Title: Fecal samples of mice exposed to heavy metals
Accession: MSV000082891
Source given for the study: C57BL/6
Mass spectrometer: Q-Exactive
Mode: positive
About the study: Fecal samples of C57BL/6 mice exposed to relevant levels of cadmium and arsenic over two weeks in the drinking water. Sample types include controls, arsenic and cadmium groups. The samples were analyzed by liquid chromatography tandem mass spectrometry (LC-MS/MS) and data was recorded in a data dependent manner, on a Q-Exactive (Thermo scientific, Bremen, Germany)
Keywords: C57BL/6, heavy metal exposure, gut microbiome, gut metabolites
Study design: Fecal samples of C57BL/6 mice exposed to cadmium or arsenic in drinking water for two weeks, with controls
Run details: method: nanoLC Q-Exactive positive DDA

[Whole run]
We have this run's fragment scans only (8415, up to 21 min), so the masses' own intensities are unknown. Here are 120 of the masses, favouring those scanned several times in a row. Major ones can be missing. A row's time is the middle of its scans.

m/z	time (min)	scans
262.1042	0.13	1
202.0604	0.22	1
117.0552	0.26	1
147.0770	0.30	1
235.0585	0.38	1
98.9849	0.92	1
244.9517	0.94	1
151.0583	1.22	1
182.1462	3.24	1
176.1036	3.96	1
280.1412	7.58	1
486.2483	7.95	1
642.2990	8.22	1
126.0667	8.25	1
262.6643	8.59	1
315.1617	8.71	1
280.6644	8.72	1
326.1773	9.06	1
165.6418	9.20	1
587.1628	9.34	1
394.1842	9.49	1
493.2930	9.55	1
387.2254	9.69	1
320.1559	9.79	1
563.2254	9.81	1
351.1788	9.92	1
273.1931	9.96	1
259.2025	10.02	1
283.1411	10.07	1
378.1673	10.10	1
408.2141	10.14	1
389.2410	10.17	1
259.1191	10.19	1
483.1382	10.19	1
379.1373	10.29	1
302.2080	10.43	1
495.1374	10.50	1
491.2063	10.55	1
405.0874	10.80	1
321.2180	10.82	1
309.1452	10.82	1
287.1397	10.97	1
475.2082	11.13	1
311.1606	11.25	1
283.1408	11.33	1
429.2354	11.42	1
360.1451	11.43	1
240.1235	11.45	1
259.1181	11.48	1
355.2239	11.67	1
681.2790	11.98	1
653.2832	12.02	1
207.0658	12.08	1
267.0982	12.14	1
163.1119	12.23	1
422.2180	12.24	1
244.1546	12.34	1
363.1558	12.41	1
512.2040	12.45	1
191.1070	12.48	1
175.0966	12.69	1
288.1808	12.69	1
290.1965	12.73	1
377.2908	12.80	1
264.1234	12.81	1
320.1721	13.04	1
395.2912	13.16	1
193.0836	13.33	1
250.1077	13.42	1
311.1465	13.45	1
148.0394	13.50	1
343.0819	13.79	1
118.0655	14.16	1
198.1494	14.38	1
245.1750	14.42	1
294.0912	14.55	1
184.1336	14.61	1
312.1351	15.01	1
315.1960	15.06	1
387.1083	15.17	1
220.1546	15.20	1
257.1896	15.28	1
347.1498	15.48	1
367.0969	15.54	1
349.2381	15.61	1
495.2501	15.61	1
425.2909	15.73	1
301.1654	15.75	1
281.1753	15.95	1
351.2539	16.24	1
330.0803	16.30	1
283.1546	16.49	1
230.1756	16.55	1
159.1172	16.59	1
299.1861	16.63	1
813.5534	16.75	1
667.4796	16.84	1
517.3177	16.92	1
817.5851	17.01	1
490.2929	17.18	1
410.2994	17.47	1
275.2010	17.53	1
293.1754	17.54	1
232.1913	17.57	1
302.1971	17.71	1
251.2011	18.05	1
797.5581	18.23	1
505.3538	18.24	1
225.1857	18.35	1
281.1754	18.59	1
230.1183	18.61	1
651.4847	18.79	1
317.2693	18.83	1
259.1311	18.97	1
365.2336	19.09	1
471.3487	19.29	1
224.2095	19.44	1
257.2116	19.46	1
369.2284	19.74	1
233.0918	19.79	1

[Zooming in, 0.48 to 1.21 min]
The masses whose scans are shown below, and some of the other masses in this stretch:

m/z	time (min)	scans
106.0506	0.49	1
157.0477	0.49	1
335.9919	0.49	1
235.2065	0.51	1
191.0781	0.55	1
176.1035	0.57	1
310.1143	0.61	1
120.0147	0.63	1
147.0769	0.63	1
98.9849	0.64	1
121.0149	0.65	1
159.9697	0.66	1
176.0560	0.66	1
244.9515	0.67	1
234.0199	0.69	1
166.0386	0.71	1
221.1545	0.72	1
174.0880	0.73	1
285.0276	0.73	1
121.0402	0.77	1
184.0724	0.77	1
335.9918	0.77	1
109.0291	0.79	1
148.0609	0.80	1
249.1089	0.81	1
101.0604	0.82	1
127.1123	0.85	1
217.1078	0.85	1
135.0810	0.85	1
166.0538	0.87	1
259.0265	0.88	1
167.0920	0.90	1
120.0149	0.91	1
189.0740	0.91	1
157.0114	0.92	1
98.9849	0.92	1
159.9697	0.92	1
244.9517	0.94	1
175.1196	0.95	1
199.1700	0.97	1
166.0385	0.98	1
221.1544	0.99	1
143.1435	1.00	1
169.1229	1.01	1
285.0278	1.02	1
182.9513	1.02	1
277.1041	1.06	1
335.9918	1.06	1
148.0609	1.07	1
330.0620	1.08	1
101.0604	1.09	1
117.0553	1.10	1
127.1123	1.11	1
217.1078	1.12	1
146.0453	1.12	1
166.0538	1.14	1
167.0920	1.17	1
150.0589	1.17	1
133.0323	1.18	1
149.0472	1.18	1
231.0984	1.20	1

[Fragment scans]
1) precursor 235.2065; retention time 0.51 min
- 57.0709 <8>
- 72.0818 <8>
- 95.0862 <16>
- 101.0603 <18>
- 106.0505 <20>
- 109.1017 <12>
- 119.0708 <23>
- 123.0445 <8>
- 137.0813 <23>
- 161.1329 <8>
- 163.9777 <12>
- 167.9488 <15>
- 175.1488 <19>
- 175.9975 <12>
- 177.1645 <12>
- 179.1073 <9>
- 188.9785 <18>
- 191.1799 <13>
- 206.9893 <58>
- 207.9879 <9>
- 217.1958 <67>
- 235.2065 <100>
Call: Ion formula C16H27O+; adduct and structure open.

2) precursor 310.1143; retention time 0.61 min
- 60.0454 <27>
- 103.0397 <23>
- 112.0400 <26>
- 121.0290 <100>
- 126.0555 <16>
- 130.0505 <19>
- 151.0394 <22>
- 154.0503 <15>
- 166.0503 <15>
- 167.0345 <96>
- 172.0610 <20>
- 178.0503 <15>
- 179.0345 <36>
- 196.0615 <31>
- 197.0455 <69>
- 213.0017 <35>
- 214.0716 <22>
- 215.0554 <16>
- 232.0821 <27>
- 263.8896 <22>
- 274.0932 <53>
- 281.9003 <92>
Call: C11H20NO9+; most likely C11H19NO9 as [M+H]+. No structure assigned.
Fragment ions:
- 60.0454 C2H6NO+
- 103.0397 C4H7O3+
- 112.0400 C5H6NO2+
- 121.0290 C7H5O2+
- 126.0555 C6H8NO2+
- 130.0505 C5H8NO3+
- 151.0394 C8H7O3+
- 154.0503 C7H8NO3+
- 166.0503 C8H8NO3+
- 167.0345 C8H7O4+
- 172.0610 C7H10NO4+
- 178.0503 C9H8NO3+
- 179.0345 C9H7O4+
- 196.0615 C9H10NO4+
- 197.0455 C9H9O5+
- 214.0716 C9H12NO5+
- 215.0554 C9H11O6+
- 232.0821 C9H14NO6+ (C2H6O3 lost)
- 274.0932 C11H16NO7+ (2 H2O lost)

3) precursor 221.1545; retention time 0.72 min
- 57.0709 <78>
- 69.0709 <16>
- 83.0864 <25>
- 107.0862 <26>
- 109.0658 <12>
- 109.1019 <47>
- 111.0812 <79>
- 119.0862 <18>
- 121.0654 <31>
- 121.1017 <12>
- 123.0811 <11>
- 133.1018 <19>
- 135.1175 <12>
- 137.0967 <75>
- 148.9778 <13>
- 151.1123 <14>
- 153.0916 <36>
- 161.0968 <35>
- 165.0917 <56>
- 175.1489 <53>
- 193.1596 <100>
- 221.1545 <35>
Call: Ion formula C14H21O2+; adduct and structure open.
Fragment ions:
- 57.0709 C4H9+
- 69.0709 C5H9+
- 83.0864 C6H11+
- 107.0862 C8H11+
- 109.0658 C7H9O+
- 109.1019 C8H13+
- 111.0812 C7H11O+
- 119.0862 C9H11+
- 121.0654 C8H9O+
- 121.1017 C9H13+
- 123.0811 C8H11O+ (C6H10O lost)
- 133.1018 C10H13+ (C4H8O2 lost)
- 135.1175 C10H15+ (C4H6O2 lost)
- 137.0967 C9H13O+ (C5H8O lost)
- 151.1123 C10H15O+ (C4H6O lost)
- 153.0916 C9H13O2+ (C5H8 lost)
- 161.0968 C11H13O+ (C3H8O lost)
- 165.0917 C10H13O2+ (C4H8 lost)
- 175.1489 C13H19+ (CH2O2 lost)
- 193.1596 C13H21O+ (CO lost)
- 221.1545 C14H21O2+ (precursor)

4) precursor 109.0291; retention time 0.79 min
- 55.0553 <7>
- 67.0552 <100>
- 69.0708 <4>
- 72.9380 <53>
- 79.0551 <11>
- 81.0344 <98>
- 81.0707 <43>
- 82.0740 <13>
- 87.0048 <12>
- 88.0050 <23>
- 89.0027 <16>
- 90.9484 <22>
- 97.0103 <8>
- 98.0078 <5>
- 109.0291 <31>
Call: Ion formula C6H5O2+; adduct and structure open.

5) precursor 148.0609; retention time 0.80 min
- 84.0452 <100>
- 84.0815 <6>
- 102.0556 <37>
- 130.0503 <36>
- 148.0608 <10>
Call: [M+H]+, C5H9NO4, NC(CCC(=O)O)C(=O)O, glutamic acid [level 2].
Fragment ions:
- 84.0452 C4H6NO+ (CH2O2 + H2O lost)
- 102.0556 C4H8NO2+ (CH2O2 lost)
- 130.0503 C5H8NO3+ (H2O lost)
- 148.0608 C5H10NO4+ (precursor)

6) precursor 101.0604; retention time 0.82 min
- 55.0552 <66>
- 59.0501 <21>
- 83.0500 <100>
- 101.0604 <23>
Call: C5H9O2+; most likely C5H8O2 as [M+H]+. No structure assigned. Likely class: Lactones.
Fragment ions:
- 55.0552 C4H7+ (CH2O2 lost)
- 59.0501 C3H7O+ (C2H2O lost)
- 83.0500 C5H7O+ (H2O lost)
- 101.0604 C5H9O2+ (precursor)
Chance of each structure for C5H8O2 [M+H]+:
- 5-valerolactone, O=C1CCCCO1: 47%
- pent-2-enoic acid, CCC=CC(=O)O: 9%
- 4-ethyloxetan-2-one, CCC1CC(=O)O1: 5%
- none of these: 39%

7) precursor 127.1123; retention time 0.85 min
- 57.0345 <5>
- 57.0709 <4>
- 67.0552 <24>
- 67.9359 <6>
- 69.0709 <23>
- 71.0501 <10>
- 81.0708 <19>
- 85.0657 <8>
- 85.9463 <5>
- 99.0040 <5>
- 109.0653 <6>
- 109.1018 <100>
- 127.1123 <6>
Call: C8H15O+; most likely C8H14O as [M+H]+. No structure assigned.
Fragment ions:
- 57.0345 C3H5O+ (C5H10 lost)
- 57.0709 C4H9+ (C4H6O lost)
- 67.0552 C5H7+ (C3H8O lost)
- 69.0709 C5H9+ (C3H6O lost)
- 71.0501 C4H7O+ (C4H8 lost)
- 81.0708 C6H9+ (C2H6O lost)
- 85.0657 C5H9O+ (C3H6 lost)
- 109.1018 C8H13+ (H2O lost)
- 127.1123 C8H15O+ (precursor)

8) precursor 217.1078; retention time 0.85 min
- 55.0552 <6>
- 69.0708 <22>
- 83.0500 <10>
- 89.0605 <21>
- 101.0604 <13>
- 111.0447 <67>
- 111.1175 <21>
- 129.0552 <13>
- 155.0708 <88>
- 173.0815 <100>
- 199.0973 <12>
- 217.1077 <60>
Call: Ion formula probably C10H17O5+.
Fragment ions:
- 55.0552 C4H7+
- 69.0708 C5H9+
- 83.0500 C5H7O+
- 89.0605 C4H9O2+
- 101.0604 C5H9O2+
- 111.0447 C6H7O2+
- 111.1175 C8H15+
- 129.0552 C6H9O3+ (C4H8O2 lost)
- 155.0708 C8H11O3+ (C2H6O2 lost)
- 173.0815 C8H13O4+ (C2H4O lost)
- 199.0973 C10H15O4+ (H2O lost)
- 217.1077 C10H17O5+ (precursor)

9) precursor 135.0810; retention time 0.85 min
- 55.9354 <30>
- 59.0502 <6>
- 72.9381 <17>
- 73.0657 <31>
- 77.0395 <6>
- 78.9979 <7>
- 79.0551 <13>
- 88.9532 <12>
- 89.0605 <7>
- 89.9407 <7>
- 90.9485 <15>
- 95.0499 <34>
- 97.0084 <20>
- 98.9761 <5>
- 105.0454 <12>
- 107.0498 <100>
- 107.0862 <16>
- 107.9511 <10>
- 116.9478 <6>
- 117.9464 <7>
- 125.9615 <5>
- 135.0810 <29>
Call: Ion formula C9H11O+; adduct and structure open.
Fragment ions:
- 59.0502 C3H7O+ (C6H4 lost)
- 77.0395 C6H5+ (C3H6O lost)
- 79.0551 C6H7+ (C3H4O lost)
- 95.0499 C6H7O+ (C3H4 lost)
- 107.0498 C7H7O+ (C2H4 lost)
- 107.0862 C8H11+ (CO lost)
- 135.0810 C9H11O+ (precursor)

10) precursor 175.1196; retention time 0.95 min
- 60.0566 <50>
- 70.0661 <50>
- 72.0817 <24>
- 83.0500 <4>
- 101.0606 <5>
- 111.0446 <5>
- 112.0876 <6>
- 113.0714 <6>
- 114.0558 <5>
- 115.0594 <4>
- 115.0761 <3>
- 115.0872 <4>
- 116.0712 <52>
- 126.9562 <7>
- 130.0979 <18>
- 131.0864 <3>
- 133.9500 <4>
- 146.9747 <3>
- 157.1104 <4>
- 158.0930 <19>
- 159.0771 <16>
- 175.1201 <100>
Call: C6H14N4O2, [M+H]+: Arginine or an isomer (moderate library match). N=C(N)NCCCC(N)C(=O)O.
Fragment ions:
- 70.0661 C4H8N+
- 72.0817 C4H10N+
- 112.0876 C5H10N3+ (CH5NO2 lost)
- 113.0714 C5H9N2O+ (CH6N2O lost)
- 115.0872 C5H11N2O+ (CH4N2O lost)
- 116.0712 C5H10NO2+ (CH5N3 lost)
- 130.0979 C5H12N3O+ (CH3NO lost)
- 158.0930 C6H12N3O2+ (NH3 lost)
- 175.1201 C6H15N4O2+ (precursor)

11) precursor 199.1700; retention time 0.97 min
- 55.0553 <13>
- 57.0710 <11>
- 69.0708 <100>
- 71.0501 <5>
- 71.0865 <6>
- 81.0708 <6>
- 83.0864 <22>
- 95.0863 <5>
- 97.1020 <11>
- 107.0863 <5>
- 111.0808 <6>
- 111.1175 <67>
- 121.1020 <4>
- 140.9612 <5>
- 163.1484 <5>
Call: Ion formula C12H23O2+; adduct and structure open.
Fragment ions:
- 55.0553 C4H7+
- 57.0710 C4H9+
- 69.0708 C5H9+
- 71.0501 C4H7O+
- 71.0865 C5H11+
- 81.0708 C6H9+
- 83.0864 C6H11+
- 95.0863 C7H11+
- 97.1020 C7H13+
- 107.0863 C8H11+
- 111.0808 C7H11O+ (C5H12O lost)
- 111.1175 C8H15+ (C4H8O2 lost)
- 121.1020 C9H13+
- 163.1484 C12H19+ (2 H2O lost)

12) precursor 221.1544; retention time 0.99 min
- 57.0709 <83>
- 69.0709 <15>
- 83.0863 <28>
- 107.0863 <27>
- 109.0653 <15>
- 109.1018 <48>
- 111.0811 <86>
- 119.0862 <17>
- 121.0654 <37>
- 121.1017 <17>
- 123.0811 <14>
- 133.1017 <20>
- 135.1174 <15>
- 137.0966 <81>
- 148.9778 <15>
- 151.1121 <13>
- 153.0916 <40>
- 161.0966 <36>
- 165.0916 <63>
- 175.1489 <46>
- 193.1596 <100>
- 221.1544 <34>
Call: Ion formula C14H21O2+; adduct and structure open.
Fragment ions:
- 57.0709 C4H9+
- 69.0709 C5H9+
- 83.0863 C6H11+
- 107.0863 C8H11+
- 109.0653 C7H9O+
- 109.1018 C8H13+
- 111.0811 C7H11O+
- 119.0862 C9H11+
- 121.0654 C8H9O+
- 121.1017 C9H13+
- 123.0811 C8H11O+ (C6H10O lost)
- 133.1017 C10H13+ (C4H8O2 lost)
- 135.1174 C10H15+ (C4H6O2 lost)
- 137.0966 C9H13O+ (C5H8O lost)
- 151.1121 C10H15O+ (C4H6O lost)
- 153.0916 C9H13O2+ (C5H8 lost)
- 161.0966 C11H13O+ (C3H8O lost)
- 165.0916 C10H13O2+ (C4H8 lost)
- 175.1489 C13H19+ (CH2O2 lost)
- 193.1596 C13H21O+ (CO lost)
- 221.1544 C14H21O2+ (precursor)

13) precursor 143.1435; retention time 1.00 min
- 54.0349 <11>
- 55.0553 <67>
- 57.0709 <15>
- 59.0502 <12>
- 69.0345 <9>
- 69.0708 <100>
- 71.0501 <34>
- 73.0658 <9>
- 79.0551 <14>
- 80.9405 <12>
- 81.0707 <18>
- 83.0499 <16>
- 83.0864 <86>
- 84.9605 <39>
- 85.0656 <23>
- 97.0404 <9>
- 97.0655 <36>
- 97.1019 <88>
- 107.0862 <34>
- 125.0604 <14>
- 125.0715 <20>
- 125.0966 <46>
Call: C9H19O+; most likely C9H18O as [M+H]+. No structure assigned.
Fragment ions:
- 55.0553 C4H7+ (C5H12O lost)
- 57.0709 C4H9+ (C5H10O lost)
- 59.0502 C3H7O+ (C6H12 lost)
- 69.0708 C5H9+ (C4H10O lost)
- 71.0501 C4H7O+ (C5H12 lost)
- 73.0658 C4H9O+ (C5H10 lost)
- 81.0707 C6H9+
- 83.0864 C6H11+ (C3H8O lost)
- 85.0656 C5H9O+ (C4H10 lost)
- 97.1019 C7H13+ (C2H6O lost)

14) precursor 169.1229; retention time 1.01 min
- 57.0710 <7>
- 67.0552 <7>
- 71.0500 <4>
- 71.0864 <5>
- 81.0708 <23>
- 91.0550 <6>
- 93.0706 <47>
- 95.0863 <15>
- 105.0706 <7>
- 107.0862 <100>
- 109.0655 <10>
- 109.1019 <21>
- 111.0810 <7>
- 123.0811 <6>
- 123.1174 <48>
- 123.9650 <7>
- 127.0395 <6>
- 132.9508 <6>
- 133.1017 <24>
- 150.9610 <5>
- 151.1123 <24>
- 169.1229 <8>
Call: C10H17O2+; most likely C10H16O2 as [M+H]+. No structure assigned.
Fragment ions:
- 57.0710 C4H9+
- 67.0552 C5H7+
- 71.0500 C4H7O+ (C6H10O lost)
- 71.0864 C5H11+ (C5H6O2 lost)
- 81.0708 C6H9+ (C4H8O2 lost)
- 91.0550 C7H7+
- 93.0706 C7H9+ (C3H8O2 lost)
- 95.0863 C7H11+ (C3H6O2 lost)
- 105.0706 C8H9+
- 107.0862 C8H11+ (C2H6O2 lost)
- 109.0655 C7H9O+ (C3H8O lost)
- 109.1019 C8H13+ (C2H4O2 lost)
- 111.0810 C7H11O+ (C3H6O lost)
- 123.0811 C8H11O+ (C2H6O lost)
- 123.1174 C9H15+ (CH2O2 lost)
- 133.1017 C10H13+ (2 H2O lost)
- 151.1123 C10H15O+ (H2O lost)
- 169.1229 C10H17O2+ (precursor)

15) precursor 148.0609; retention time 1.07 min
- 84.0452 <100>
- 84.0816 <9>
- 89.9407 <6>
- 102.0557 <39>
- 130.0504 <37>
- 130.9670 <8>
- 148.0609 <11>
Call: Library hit: glutamic acid; C5H9NO4; [M+H]+; OC(=O)CCC(N)C(=O)O.
Fragment ions:
- 84.0452 C4H6NO+ (CH2O2 + H2O lost)
- 102.0557 C4H8NO2+ (CH2O2 lost)
- 130.0504 C5H8NO3+ (H2O lost)
- 148.0609 C5H10NO4+ (precursor)

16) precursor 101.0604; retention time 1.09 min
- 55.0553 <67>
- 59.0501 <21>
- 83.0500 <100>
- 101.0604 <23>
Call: C5H9O2+; most likely C5H8O2 as [M+H]+. No structure assigned.
Fragment ions:
- 55.0553 C4H7+ (CH2O2 lost)
- 59.0501 C3H7O+ (C2H2O lost)
- 83.0500 C5H7O+ (H2O lost)
- 101.0604 C5H9O2+ (precursor)
Chance of each structure for C5H8O2 [M+H]+:
- 5-valerolactone, O=C1CCCCO1: 47%
- pent-2-enoic acid, CCC=CC(=O)O: 9%
- 4-ethyloxetan-2-one, CCC1CC(=O)O1: 5%
- none of these: 39%

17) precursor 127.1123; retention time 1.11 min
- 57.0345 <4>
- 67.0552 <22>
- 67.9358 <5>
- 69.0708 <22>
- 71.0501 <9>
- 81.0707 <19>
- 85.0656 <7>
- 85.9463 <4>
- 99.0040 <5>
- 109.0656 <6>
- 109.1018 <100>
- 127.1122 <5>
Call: C8H15O+; most likely C8H14O as [M+H]+. No structure assigned.
Fragment ions:
- 57.0345 C3H5O+ (C5H10 lost)
- 67.0552 C5H7+ (C3H8O lost)
- 69.0708 C5H9+ (C3H6O lost)
- 71.0501 C4H7O+ (C4H8 lost)
- 81.0707 C6H9+ (C2H6O lost)
- 85.0656 C5H9O+ (C3H6 lost)
- 109.1018 C8H13+ (H2O lost)
- 127.1122 C8H15O+ (precursor)

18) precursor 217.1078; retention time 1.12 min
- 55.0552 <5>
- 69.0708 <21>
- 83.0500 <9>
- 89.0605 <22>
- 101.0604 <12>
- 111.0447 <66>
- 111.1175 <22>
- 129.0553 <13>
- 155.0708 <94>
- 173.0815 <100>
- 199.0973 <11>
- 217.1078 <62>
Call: Ion formula probably C10H17O5+.
Fragment ions:
- 55.0552 C4H7+
- 69.0708 C5H9+
- 83.0500 C5H7O+
- 89.0605 C4H9O2+
- 101.0604 C5H9O2+
- 111.0447 C6H7O2+
- 111.1175 C8H15+
- 129.0553 C6H9O3+ (C4H8O2 lost)
- 155.0708 C8H11O3+ (C2H6O2 lost)
- 173.0815 C8H13O4+ (C2H4O lost)
- 199.0973 C10H15O4+ (H2O lost)
- 217.1078 C10H17O5+ (precursor)

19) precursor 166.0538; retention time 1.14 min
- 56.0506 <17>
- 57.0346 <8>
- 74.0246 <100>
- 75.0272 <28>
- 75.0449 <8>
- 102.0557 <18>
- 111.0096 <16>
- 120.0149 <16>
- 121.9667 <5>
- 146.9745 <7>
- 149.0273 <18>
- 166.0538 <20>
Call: C5H12NO3S+; most likely C5H11NO3S as [M+H]+. No structure assigned.
Fragment ions:
- 56.0506 C3H6N+
- 57.0346 C3H5O+
- 74.0246 C2H4NO2+ (C3H8OS lost)
- 75.0449 C3H7O2+ (C2H5NOS lost)
- 102.0557 C4H8NO2+ (CH4OS lost)
- 149.0273 C5H9O3S+ (NH3 lost)
- 166.0538 C5H12NO3S+ (precursor)
Chance of each structure for C5H11NO3S [M+H]+:
- Methionine sulfoxide, C[S+]([O-])CCC(N)C(=O)O: 45%
- none of these: 55%

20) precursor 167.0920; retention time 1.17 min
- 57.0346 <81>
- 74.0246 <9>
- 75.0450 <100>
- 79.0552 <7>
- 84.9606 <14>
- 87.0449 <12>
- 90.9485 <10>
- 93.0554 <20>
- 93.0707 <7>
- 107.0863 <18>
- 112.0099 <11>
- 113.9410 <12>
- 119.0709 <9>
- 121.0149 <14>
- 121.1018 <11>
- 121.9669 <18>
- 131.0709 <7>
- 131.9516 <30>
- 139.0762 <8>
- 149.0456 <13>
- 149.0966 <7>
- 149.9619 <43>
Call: C6H15O5+; most likely C6H14O5 as [M+H]+. No structure assigned.
Fragment ions:
- 57.0346 C3H5O+
- 75.0450 C3H7O2+ (C3H8O3 lost)
- 87.0449 C4H7O2+
- 93.0554 C3H9O3+ (C3H6O2 lost)
- 119.0709 C5H11O3+ (CH4O2 lost)
- 131.0709 C6H11O3+ (2 H2O lost)
Chance of each structure for C6H14O5 [M+H]+:
- Diglycerol, OCC(O)COCC(O)CO: 15%
- none of these: 85%

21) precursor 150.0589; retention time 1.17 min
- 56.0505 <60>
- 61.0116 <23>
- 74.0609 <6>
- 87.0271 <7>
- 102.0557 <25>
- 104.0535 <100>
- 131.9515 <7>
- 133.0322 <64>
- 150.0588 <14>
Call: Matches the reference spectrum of Methionine. Formula C5H11NO2S, ion [M+H]+, structure O=C(O)C(N)CCSC.
Fragment ions:
- 56.0505 C3H6N+ (C2H6O2S lost)
- 61.0116 C2H5S+ (C3H7NO2 lost)
- 74.0609 C3H8NO+ (C2H4OS lost)
- 87.0271 C4H7S+ (CH5NO2 lost)
- 102.0557 C4H8NO2+ (CH4S lost)
- 104.0535 C4H10NS+ (CH2O2 lost)
- 133.0322 C5H9O2S+ (NH3 lost)
- 150.0588 C5H12NO2S+ (precursor)

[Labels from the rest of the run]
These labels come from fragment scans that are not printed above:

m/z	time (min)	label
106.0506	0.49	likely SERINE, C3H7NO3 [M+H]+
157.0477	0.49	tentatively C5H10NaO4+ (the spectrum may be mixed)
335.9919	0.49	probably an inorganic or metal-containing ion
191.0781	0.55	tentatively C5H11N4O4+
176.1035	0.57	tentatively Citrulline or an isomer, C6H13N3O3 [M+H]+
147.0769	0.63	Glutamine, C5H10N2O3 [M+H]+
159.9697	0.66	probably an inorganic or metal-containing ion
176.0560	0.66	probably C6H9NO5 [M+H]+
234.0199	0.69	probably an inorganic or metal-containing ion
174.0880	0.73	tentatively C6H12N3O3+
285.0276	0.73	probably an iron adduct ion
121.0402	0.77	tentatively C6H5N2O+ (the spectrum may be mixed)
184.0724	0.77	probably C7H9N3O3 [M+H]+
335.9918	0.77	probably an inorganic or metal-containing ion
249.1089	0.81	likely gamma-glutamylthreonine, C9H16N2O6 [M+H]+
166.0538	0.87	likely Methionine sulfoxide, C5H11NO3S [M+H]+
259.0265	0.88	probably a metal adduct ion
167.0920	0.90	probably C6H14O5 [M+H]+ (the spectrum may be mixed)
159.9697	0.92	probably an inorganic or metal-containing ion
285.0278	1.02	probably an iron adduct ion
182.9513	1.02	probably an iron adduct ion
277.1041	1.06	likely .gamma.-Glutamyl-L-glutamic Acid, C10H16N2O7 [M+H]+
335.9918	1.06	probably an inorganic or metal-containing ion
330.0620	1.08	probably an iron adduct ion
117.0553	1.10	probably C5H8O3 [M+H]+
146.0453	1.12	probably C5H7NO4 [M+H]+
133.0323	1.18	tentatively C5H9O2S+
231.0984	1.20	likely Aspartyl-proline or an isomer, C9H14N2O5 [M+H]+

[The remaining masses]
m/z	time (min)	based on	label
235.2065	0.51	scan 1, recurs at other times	probably C16H27O+ (perhaps background, or a peak's tail)
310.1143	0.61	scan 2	probably C11H19NO9 [M+H]+
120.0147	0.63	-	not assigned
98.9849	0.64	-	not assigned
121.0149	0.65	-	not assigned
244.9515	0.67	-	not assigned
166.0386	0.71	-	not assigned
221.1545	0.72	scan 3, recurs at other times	C14H21O2+ (perhaps background, or a peak's tail)
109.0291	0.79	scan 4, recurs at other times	probably C6H5O2+ (perhaps background, or a peak's tail)
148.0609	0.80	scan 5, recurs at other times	putatively glutamic acid, C5H9NO4 [M+H]+ (perhaps background, or a peak's tail)
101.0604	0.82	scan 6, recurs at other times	probably C5H8O2 [M+H]+ (perhaps background, or a peak's tail)
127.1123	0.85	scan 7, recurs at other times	probably C8H14O [M+H]+ (perhaps background, or a peak's tail)
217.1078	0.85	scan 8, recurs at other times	tentatively C10H17O5+ (perhaps background, or a peak's tail)
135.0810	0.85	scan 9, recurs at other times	C9H11O+ (perhaps background, or a peak's tail)
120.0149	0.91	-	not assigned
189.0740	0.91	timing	probably [M+Na]+ of the molecule that gives 167.0920 (C6H14O5)
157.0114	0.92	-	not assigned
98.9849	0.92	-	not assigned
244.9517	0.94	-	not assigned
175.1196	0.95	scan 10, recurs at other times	tentatively Arginine or an isomer, C6H14N4O2 [M+H]+ (perhaps background, or a peak's tail)
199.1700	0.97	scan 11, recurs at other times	C12H23O2+ (perhaps background, or a peak's tail)
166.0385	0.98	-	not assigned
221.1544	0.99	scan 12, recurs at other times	C14H21O2+ (perhaps background, or a peak's tail)
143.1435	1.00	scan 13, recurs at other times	probably C9H18O [M+H]+ (perhaps background, or a peak's tail)
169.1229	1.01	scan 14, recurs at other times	probably C10H16O2 [M+H]+ (perhaps background, or a peak's tail)
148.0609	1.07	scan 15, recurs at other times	putatively glutamic acid, C5H9NO4 [M+H]+ (perhaps background, or a peak's tail)
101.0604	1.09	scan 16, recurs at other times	probably C5H8O2 [M+H]+ (perhaps background, or a peak's tail)
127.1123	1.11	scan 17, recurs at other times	probably C8H14O [M+H]+ (perhaps background, or a peak's tail)
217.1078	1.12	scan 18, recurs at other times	tentatively C10H17O5+ (perhaps background, or a peak's tail)
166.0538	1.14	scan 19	probably C5H11NO3S [M+H]+
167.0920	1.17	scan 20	probably C6H14O5 [M+H]+
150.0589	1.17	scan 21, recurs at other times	putatively Methionine, C5H11NO2S [M+H]+ (perhaps background, or a peak's tail)
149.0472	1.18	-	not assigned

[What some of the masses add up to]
- At 0.90 min, 2 masses probably come from one molecule, C6H14O5: 167.0920 [M+H]+ and 189.0740 [M+Na]+.